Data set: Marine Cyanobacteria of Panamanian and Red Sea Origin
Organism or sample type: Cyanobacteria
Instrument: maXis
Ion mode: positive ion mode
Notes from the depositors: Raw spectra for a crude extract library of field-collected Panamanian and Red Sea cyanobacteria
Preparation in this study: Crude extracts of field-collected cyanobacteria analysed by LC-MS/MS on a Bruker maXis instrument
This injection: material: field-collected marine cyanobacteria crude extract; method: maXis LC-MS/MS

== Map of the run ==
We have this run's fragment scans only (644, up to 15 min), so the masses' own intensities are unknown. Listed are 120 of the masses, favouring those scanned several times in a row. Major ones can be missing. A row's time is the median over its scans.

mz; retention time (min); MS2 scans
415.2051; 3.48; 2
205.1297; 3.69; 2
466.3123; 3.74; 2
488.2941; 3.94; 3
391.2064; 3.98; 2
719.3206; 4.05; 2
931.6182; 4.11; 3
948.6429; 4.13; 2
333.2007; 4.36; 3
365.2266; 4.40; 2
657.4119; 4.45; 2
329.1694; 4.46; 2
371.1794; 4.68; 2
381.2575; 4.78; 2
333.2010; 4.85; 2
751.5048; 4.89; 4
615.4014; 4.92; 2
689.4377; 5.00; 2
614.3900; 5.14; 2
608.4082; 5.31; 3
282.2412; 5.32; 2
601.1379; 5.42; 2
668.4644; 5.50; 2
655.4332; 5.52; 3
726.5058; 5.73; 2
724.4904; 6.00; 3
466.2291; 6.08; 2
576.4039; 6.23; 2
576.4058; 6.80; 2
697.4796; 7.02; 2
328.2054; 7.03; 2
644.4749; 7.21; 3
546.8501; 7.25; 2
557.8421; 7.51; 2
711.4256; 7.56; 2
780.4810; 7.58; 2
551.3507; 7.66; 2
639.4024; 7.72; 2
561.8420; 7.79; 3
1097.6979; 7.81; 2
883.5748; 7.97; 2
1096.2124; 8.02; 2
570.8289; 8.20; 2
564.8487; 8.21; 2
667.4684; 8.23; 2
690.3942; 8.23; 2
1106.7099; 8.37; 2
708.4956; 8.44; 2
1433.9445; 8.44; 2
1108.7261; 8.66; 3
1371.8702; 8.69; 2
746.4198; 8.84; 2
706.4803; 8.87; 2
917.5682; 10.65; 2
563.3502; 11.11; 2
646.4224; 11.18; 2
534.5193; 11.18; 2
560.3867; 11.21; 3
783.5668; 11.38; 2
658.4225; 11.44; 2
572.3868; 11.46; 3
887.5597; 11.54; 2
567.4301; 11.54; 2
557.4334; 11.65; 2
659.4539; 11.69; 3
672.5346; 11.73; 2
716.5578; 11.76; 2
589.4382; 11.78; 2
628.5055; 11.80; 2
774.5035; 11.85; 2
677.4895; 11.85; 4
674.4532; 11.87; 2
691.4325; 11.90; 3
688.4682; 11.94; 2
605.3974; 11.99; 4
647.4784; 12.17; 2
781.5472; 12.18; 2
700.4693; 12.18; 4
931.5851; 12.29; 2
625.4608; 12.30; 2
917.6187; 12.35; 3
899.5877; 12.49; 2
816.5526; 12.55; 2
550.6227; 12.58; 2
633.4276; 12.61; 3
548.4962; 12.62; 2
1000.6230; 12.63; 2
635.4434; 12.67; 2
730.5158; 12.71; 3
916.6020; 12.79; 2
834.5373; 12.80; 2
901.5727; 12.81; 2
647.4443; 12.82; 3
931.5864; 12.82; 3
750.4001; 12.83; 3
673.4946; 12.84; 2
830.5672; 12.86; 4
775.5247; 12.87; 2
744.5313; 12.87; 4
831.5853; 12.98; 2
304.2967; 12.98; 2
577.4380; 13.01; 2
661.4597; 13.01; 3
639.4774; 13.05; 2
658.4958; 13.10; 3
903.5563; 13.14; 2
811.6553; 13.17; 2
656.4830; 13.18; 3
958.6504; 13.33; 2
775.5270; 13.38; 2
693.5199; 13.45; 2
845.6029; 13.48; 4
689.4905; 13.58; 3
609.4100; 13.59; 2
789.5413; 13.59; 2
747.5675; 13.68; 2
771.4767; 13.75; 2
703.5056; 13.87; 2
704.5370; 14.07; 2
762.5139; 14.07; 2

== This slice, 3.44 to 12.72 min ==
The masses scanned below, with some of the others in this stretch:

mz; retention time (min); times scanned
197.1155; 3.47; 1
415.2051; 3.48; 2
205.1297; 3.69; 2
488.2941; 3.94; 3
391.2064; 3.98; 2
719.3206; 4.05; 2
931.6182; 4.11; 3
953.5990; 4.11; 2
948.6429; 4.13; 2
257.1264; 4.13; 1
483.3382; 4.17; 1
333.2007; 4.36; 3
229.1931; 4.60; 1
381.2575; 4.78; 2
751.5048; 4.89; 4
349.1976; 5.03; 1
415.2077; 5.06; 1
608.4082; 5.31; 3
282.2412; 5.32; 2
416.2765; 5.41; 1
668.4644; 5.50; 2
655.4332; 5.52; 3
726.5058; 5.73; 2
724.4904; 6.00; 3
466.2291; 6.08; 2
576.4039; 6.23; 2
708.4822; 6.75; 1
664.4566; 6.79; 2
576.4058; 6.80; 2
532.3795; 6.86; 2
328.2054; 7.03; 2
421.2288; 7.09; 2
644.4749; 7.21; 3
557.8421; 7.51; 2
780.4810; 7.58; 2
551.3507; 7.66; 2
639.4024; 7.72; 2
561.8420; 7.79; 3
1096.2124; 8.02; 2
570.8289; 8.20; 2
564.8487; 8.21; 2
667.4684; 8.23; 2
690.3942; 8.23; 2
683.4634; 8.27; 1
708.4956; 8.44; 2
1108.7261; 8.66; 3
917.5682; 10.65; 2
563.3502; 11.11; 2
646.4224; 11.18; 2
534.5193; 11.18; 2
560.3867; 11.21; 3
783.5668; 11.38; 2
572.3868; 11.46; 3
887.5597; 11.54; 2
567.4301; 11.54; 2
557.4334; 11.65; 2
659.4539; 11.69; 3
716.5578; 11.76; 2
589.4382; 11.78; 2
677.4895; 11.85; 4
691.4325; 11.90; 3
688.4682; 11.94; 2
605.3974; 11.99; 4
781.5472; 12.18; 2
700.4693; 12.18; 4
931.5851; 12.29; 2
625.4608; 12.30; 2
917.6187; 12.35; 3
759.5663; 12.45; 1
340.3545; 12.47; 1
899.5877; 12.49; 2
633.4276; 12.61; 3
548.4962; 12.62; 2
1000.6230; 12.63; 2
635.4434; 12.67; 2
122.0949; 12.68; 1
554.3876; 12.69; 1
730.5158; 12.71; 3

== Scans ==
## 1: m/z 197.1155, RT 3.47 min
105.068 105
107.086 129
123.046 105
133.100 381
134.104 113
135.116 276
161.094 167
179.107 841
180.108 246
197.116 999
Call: The ion is C11H17O3+. Confidence 0.99.
Annotated peaks:
  m/z 197.116 C11H17O3+ precursor
  m/z 179.107 C11H15O2+ loss of H2O
  m/z 135.116 C10H15+ loss of CH2O3
  m/z 133.100 C10H13+ loss of CH2O2 + H2O
  m/z 107.086 C8H11+ loss of C3H6O3
  m/z 105.068 C8H9+ loss of C3H8O3
Candidates for C11H16O3 [M+H]+, with the chance of each:
  Loliolide, CC1(C)CC(O)CC2(C)OC(=O)C=C12: 0.36
  7-ethyl-8-hydroxy-4-oxatricyclo[5.2.1.02,6]decan-3-one, CCC12CC(CC1O)C1C(=O)OCC12: 0.04
  CC1(CO)CCCC2(C)OC(=O)C=C12 (in silico): 0.04
  something else: 0.56

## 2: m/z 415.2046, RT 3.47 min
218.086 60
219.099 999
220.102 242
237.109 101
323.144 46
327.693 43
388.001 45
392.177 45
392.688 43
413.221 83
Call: The ion is C22H32NaO6+. Confidence 0.98.
Annotated peaks:
  m/z 323.144 C15H24NaO6+ loss of C7H8
  m/z 237.109 C11H18NaO4+

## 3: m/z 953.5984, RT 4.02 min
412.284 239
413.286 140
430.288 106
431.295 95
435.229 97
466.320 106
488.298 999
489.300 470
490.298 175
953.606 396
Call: The ion is C52H86N2NaO12+. Confidence 1.00.

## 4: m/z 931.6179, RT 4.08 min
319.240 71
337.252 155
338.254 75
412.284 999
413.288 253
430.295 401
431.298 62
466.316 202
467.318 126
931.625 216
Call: The ion is C52H87N2O12+. Confidence 1.00. Likely class: Steroids and steroid derivatives.
Annotated peaks:
  m/z 931.625 C52H87N2O12+ precursor
  m/z 430.295 C26H40NO4+
  m/z 412.284 C26H38NO3+

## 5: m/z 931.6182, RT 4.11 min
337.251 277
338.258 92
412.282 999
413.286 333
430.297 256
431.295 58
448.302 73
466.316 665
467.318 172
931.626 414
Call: The ion is C52H87N2O12+. Confidence 1.00. Likely class: Steroids and steroid derivatives.
Annotated peaks:
  m/z 931.626 C52H87N2O12+ precursor
  m/z 430.297 C26H40NO4+
  m/z 412.282 C26H38NO3+

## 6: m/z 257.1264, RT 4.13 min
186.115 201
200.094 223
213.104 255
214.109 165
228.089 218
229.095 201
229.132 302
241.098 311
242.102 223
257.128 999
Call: Ion formula probably C15H17N2O2+. Confidence 0.82.
Annotated peaks:
  m/z 257.128 C15H17N2O2+ precursor
  m/z 241.098 C14H13N2O2+ loss of CH4
  m/z 229.132 C14H17N2O+ loss of CO
  m/z 229.095 C13H13N2O2+ loss of C2H4
  m/z 213.104 C13H13N2O+ loss of C2H4O

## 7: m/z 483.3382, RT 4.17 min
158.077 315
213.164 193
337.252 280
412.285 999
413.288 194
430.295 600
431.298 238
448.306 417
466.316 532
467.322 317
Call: glycocholic acid, CC(CCC(=O)NCC(=O)O)C1CCC2C3C(O)CC4CC(O)CCC4(C)C3CC(O)C12C or a close isomer (C26H43NO6, [M+NH4]+). Confidence 0.92.
Annotated peaks:
  m/z 466.316 C26H44NO6+ loss of NH3
  m/z 448.306 C26H42NO5+ loss of H2O + NH3
  m/z 430.295 C26H40NO4+ loss of 2 H2O + NH3
  m/z 412.285 C26H38NO3+
  m/z 213.164 C16H21+
Candidates for C26H43NO6 [M+NH4]+, with the chance of each:
  glycocholic acid, CC(CCC(=O)NCC(=O)O)C1CCC2C3C(O)CC4CC(O)CCC4(C)C3CC(O)C12C: 0.44
  CC(CCC(=O)NCC(=O)O)C1CCC2C3(O)CCC4CC(O)CCC4(C)C3CC(O)C12C: 0.07
  CC(CCC(=O)NCC(=O)O)C1CCC2C3CC(O)C4CC(O)CCC4(C)C3CC(O)C12C: 0.04
  something else: 0.45

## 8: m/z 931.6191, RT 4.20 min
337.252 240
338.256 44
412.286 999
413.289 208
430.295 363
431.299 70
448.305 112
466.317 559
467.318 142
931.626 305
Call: Comes out with scan 7, and the two masses fit one molecule, C26H43NO6, as [M+NH4]+ there and [2M+H]+ here. So this ion is probably C52H87N2O12+.
Annotated peaks:
  m/z 931.626 C52H87N2O12+ precursor
  m/z 466.317 C26H44NO6+
  m/z 430.295 C26H40NO4+
  m/z 412.286 C26H38NO3+

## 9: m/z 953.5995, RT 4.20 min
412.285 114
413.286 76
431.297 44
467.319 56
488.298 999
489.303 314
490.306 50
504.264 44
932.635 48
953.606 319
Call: Appears at about the same time as scan 7, and together they fit one molecule, C26H43NO6, as [M+NH4]+ there and [2M+Na]+ here. The ion is then C52H86N2NaO12+.

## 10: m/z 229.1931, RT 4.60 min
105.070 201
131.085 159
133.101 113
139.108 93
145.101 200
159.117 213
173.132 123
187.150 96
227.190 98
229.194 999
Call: Ion formula probably C17H25+. Confidence 0.56.
Annotated peaks:
  m/z 187.150 C14H19+ loss of C3H6
  m/z 173.132 C13H17+ loss of C4H8
  m/z 159.117 C12H15+ loss of C5H10
  m/z 145.101 C11H13+ loss of C6H12
  m/z 133.101 C10H13+ loss of C7H12
  m/z 131.085 C10H11+ loss of C7H14
  m/z 105.070 C8H9+

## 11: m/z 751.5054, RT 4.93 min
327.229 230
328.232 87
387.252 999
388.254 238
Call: Ion formula probably C44H72NaO8+. Confidence 0.85.

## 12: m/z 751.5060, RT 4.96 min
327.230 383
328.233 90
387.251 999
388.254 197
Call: Ion formula probably C44H72NaO8+. Confidence 0.85.

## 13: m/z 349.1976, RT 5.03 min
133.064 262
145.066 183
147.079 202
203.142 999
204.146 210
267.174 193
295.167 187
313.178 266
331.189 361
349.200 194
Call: Ion formula probably C20H29O5+. Confidence 0.57.
Annotated peaks:
  m/z 349.200 C20H29O5+ precursor
  m/z 331.189 C20H27O4+ loss of H2O
  m/z 313.178 C20H25O3+ loss of 2 H2O
  m/z 295.167 C20H23O2+ loss of 3 H2O
  m/z 267.174 C19H23O+
  m/z 203.142 C14H19O+
  m/z 147.079 C10H11O+
  m/z 145.066 C10H9O+
  m/z 133.064 C9H9O+

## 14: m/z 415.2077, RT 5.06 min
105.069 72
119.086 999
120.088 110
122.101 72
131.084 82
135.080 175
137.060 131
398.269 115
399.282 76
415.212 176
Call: Ion formula probably C24H31O6+. Confidence 0.53.
Annotated peaks:
  m/z 415.212 C24H31O6+ precursor
  m/z 137.060 C8H9O2+
  m/z 135.080 C9H11O+
  m/z 131.084 C10H11+
  m/z 119.086 C9H11+
  m/z 105.069 C8H9+
Candidates for C24H30O6 [M+H]+, with the chance of each:
  Dimethyldibenzylidene sorbitol, Cc1ccc(C2OC3COC(c4ccc(C)c(C)c4)OC3C(C(O)CO)O2)cc1C: 0.07
  CCc1ccc(C2OC3COC(c4ccc(CC)cc4)OC3C(C(O)CO)O2)cc1: 0.05
  something else: 0.88

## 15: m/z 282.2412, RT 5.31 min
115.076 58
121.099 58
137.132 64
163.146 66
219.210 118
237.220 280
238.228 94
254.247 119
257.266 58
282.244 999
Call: Ion formula probably C17H32NO2+. Confidence 0.66.
Annotated peaks:
  m/z 282.244 C17H32NO2+ precursor
  m/z 254.247 C16H32NO+ loss of CO
  m/z 237.220 C16H29O+ loss of CH3NO
  m/z 219.210 C16H27+ loss of CH5NO2
  m/z 163.146 C12H19+
  m/z 137.132 C10H17+
  m/z 115.076 C6H11O2+
Candidates for C17H28O2 [M+NH4]+, with the chance of each:
  3,7,11-Trimethyl-2,6,10-dodecatrienyl acetate, CC(=O)OCC=C(C)CCC=C(C)CCC=C(C)C: 0.10
  something else: 0.90

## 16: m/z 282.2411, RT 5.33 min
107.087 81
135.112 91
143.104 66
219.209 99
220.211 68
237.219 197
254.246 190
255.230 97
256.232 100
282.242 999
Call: Ion formula probably C17H32NO2+. Confidence 0.84.
Annotated peaks:
  m/z 255.230 C16H31O2+ loss of HCN
  m/z 254.246 C16H32NO+ loss of CO
  m/z 237.219 C16H29O+ loss of CH3NO
  m/z 219.209 C16H27+ loss of CH5NO2
  m/z 107.087 C8H11+
Candidates for C17H28O2 [M+NH4]+, with the chance of each:
  3,7,11-Trimethyl-2,6,10-dodecatrienyl acetate, CC(=O)OCC=C(C)CCC=C(C)CCC=C(C)C: 0.10
  something else: 0.90

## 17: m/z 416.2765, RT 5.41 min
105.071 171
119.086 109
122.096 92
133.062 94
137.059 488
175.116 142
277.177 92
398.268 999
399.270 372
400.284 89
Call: Ion formula probably C25H38NO4+. Confidence 0.66.
Annotated peaks:
  m/z 398.268 C25H36NO3+ loss of H2O
  m/z 277.177 C17H25O3+
  m/z 137.059 C8H9O2+
  m/z 122.096 C8H12N+
  m/z 119.086 C9H11+
  m/z 105.071 C8H9+
Candidates for C25H37NO4 [M+H]+, with the chance of each:
  Salmeterol, OCc1cc(C(O)CNCCCCCCOCCCCc2ccccc2)ccc1O: 0.16
  Phomacin C, CC1=CC2C=C(C)C(C)C3C(CC(C)C)NC(=O)C23C(=O)C=CC(O)CC(CO)C1: 0.03
  something else: 0.81

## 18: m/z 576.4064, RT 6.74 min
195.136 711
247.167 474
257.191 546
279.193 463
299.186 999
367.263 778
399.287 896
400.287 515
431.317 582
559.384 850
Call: Ion formula probably C30H58NO9+. A better scan would help confirm this. Confidence 0.71.
Annotated peaks:
  m/z 559.384 C30H55O9+ loss of NH3
  m/z 431.317 C27H43O4+
  m/z 299.186 C16H27O5+
  m/z 279.193 C17H27O3+
  m/z 257.191 C18H25O+
  m/z 247.167 C16H23O2+
  m/z 195.136 C12H19O2+

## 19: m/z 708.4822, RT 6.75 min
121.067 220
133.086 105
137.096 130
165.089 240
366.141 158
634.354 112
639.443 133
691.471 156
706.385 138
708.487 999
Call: Ion formula probably C36H70NO12+. A better scan would help confirm this. Confidence 0.72.
Annotated peaks:
  m/z 708.487 C36H70NO12+ precursor
  m/z 691.471 C36H67O12+ loss of NH3
  m/z 366.141 C14H24NO10+
  m/z 165.089 C10H13O2+
  m/z 137.096 C9H13O+
  m/z 133.086 C6H13O3+

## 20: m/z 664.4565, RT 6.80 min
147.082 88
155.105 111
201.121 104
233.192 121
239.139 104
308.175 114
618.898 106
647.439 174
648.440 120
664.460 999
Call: Ion formula probably C34H66NO11+. A better scan would help confirm this. Confidence 0.80.
Annotated peaks:
  m/z 664.460 C34H66NO11+ precursor
  m/z 648.440 C33H62NO11+ loss of CH4
  m/z 647.439 C34H63O11+ loss of NH3
  m/z 233.192 C16H25O+
  m/z 155.105 C9H15O2+
  m/z 147.082 C10H11O+

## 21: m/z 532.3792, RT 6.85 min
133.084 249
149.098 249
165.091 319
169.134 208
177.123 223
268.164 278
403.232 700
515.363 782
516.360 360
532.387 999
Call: Ion formula probably C28H54NO8+. Confidence 0.86. Likely class: Benzene and substituted derivatives. A better scan would help confirm this.
Annotated peaks:
  m/z 532.387 C28H54NO8+ precursor
  m/z 515.363 C28H51O8+ loss of NH3
  m/z 403.232 C20H35O8+
  m/z 165.091 C10H13O2+
  m/z 149.098 C10H13O+

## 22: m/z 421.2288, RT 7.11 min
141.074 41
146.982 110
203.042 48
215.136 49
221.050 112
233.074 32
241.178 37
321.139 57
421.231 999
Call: Tentatively Tri(butoxyethyl)phosphate, CCCCOCCOP(=O)(OCCOCCCC)OCCOCCCC (C18H39O7P, [M+Na]+).

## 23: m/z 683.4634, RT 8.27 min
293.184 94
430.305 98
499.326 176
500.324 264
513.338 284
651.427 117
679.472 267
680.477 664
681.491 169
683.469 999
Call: Ion formula probably C33H68N2O10P+. This ion alone may not settle the call.

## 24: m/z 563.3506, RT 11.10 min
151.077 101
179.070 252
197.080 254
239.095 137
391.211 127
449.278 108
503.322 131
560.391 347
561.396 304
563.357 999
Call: Ion formula probably C30H52NaO8+.

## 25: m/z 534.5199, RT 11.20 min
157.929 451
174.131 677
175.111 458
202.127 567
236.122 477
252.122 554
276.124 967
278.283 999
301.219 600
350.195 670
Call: Ion formula probably C35H68NO2+. This ion alone may not settle the call. Some main peaks are unassigned, so the spectrum may be mixed.

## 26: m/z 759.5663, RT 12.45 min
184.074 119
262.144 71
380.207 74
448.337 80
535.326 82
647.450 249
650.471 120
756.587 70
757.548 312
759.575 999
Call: Ion formula probably C41H80N2O8P+. Confidence 0.56.
Annotated peaks:
  m/z 650.471 C34H69NO8P+
  m/z 448.337 C27H46NO4+
  m/z 262.144 C15H20NO3+

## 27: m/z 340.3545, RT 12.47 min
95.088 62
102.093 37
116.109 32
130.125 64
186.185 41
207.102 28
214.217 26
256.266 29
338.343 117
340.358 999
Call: Ion formula probably C22H46NO+.

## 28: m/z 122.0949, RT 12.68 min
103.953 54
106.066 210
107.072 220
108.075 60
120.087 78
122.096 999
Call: [M+H]+ of C8H11N; a weak lead is N,N-Dimethylaniline, CN(C)c1ccccc1 or something close to it. Confidence 0.57. Likely class: Pyridines and derivatives.
Annotated peaks:
  m/z 122.096 C8H12N+ precursor
  m/z 106.066 C7H8N+ loss of CH4
Candidates for C8H11N [M+H]+, with the chance of each:
  N,N-Dimethylaniline, CN(C)c1ccccc1: 0.28
  2,4,6-Trimethylpyridine, Cc1cc(C)nc(C)c1: 0.05
  something else: 0.67

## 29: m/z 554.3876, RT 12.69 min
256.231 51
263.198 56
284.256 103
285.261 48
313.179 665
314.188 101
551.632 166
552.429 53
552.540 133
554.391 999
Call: Ion formula probably C30H58NaO5S+. What was isolated is the M+1 isotope of that ion. Confidence 0.54.

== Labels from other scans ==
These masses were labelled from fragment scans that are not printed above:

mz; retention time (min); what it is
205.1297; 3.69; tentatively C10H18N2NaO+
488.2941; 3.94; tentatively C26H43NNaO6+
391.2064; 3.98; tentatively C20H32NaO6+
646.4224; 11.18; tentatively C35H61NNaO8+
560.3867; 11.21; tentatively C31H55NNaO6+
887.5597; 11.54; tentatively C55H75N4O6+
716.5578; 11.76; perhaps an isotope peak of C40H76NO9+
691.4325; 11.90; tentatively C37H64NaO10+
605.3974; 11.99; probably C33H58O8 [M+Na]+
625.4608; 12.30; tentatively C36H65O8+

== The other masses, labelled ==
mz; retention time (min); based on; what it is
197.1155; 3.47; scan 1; C11H17O3+
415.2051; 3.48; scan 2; C22H32NaO6+
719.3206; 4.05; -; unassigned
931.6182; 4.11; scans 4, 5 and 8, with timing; probably [2M+H]+ of the molecule that gives 483.3382 (glycocholic acid or an isomer)
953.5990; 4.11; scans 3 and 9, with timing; probably [2M+Na]+ of the molecule that gives 483.3382 (glycocholic acid or an isomer)
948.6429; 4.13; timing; probably [2M+NH4]+ of the molecule that gives 483.3382 (glycocholic acid or an isomer)
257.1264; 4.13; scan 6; tentatively C15H17N2O2+
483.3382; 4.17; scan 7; glycocholic acid or an isomer, C26H43NO6 [M+NH4]+
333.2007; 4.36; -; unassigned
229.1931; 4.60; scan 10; tentatively C17H25+
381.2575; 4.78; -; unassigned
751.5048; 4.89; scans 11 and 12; tentatively C44H72NaO8+
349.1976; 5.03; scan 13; tentatively C20H29O5+
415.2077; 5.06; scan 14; tentatively C24H31O6+
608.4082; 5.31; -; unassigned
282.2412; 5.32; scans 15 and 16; tentatively C17H32NO2+
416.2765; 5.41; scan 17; tentatively C25H38NO4+
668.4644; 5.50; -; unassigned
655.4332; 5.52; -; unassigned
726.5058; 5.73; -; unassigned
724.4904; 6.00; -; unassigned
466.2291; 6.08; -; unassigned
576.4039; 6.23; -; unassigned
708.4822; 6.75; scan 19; tentatively C36H70NO12+, in a PEG-type series, so probably a contaminant
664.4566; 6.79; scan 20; tentatively C34H66NO11+, in a PEG-type series, so probably a contaminant
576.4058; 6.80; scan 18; tentatively C30H58NO9+, in a PEG-type series, so probably a contaminant
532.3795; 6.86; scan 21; tentatively C28H54NO8+, in a PEG-type series, so probably a contaminant
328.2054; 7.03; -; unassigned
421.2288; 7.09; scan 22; tentatively Tri(butoxyethyl)phosphate, C18H39O7P [M+Na]+, usually a lab contaminant
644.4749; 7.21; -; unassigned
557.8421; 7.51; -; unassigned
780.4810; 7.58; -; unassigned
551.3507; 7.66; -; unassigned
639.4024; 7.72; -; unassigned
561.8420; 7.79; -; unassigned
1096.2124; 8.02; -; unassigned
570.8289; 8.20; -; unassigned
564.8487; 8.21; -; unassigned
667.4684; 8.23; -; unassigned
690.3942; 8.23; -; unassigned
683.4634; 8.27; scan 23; tentatively C33H68N2O10P+
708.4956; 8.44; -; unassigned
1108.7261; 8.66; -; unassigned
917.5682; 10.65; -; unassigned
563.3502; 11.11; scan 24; tentatively C30H52NaO8+
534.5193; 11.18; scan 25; tentatively C35H68NO2+ (the spectrum may be mixed)
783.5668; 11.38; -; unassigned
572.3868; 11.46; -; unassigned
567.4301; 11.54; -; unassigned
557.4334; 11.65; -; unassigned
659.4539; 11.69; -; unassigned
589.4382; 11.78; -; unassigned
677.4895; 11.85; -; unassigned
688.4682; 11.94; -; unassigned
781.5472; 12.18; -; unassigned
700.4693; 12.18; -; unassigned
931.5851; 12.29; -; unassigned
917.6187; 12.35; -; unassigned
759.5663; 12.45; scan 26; tentatively C41H80N2O8P+
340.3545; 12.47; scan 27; tentatively C22H46NO+
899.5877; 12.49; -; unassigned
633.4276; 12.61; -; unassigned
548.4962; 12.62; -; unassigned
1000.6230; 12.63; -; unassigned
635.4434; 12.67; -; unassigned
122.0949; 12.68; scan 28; tentatively N,N-Dimethylaniline or an isomer, C8H11N [M+H]+, usually a lab contaminant
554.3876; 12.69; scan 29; perhaps an isotope peak of C30H58NaO5S+
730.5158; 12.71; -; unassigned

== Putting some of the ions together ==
- At 4.17 min, 4 masses probably come from one molecule, glycocholic acid or an isomer (C26H43NO6): 483.3382 [M+NH4]+, 931.6182 [2M+H]+, 953.5990 [2M+Na]+ and 948.6429 [2M+NH4]+.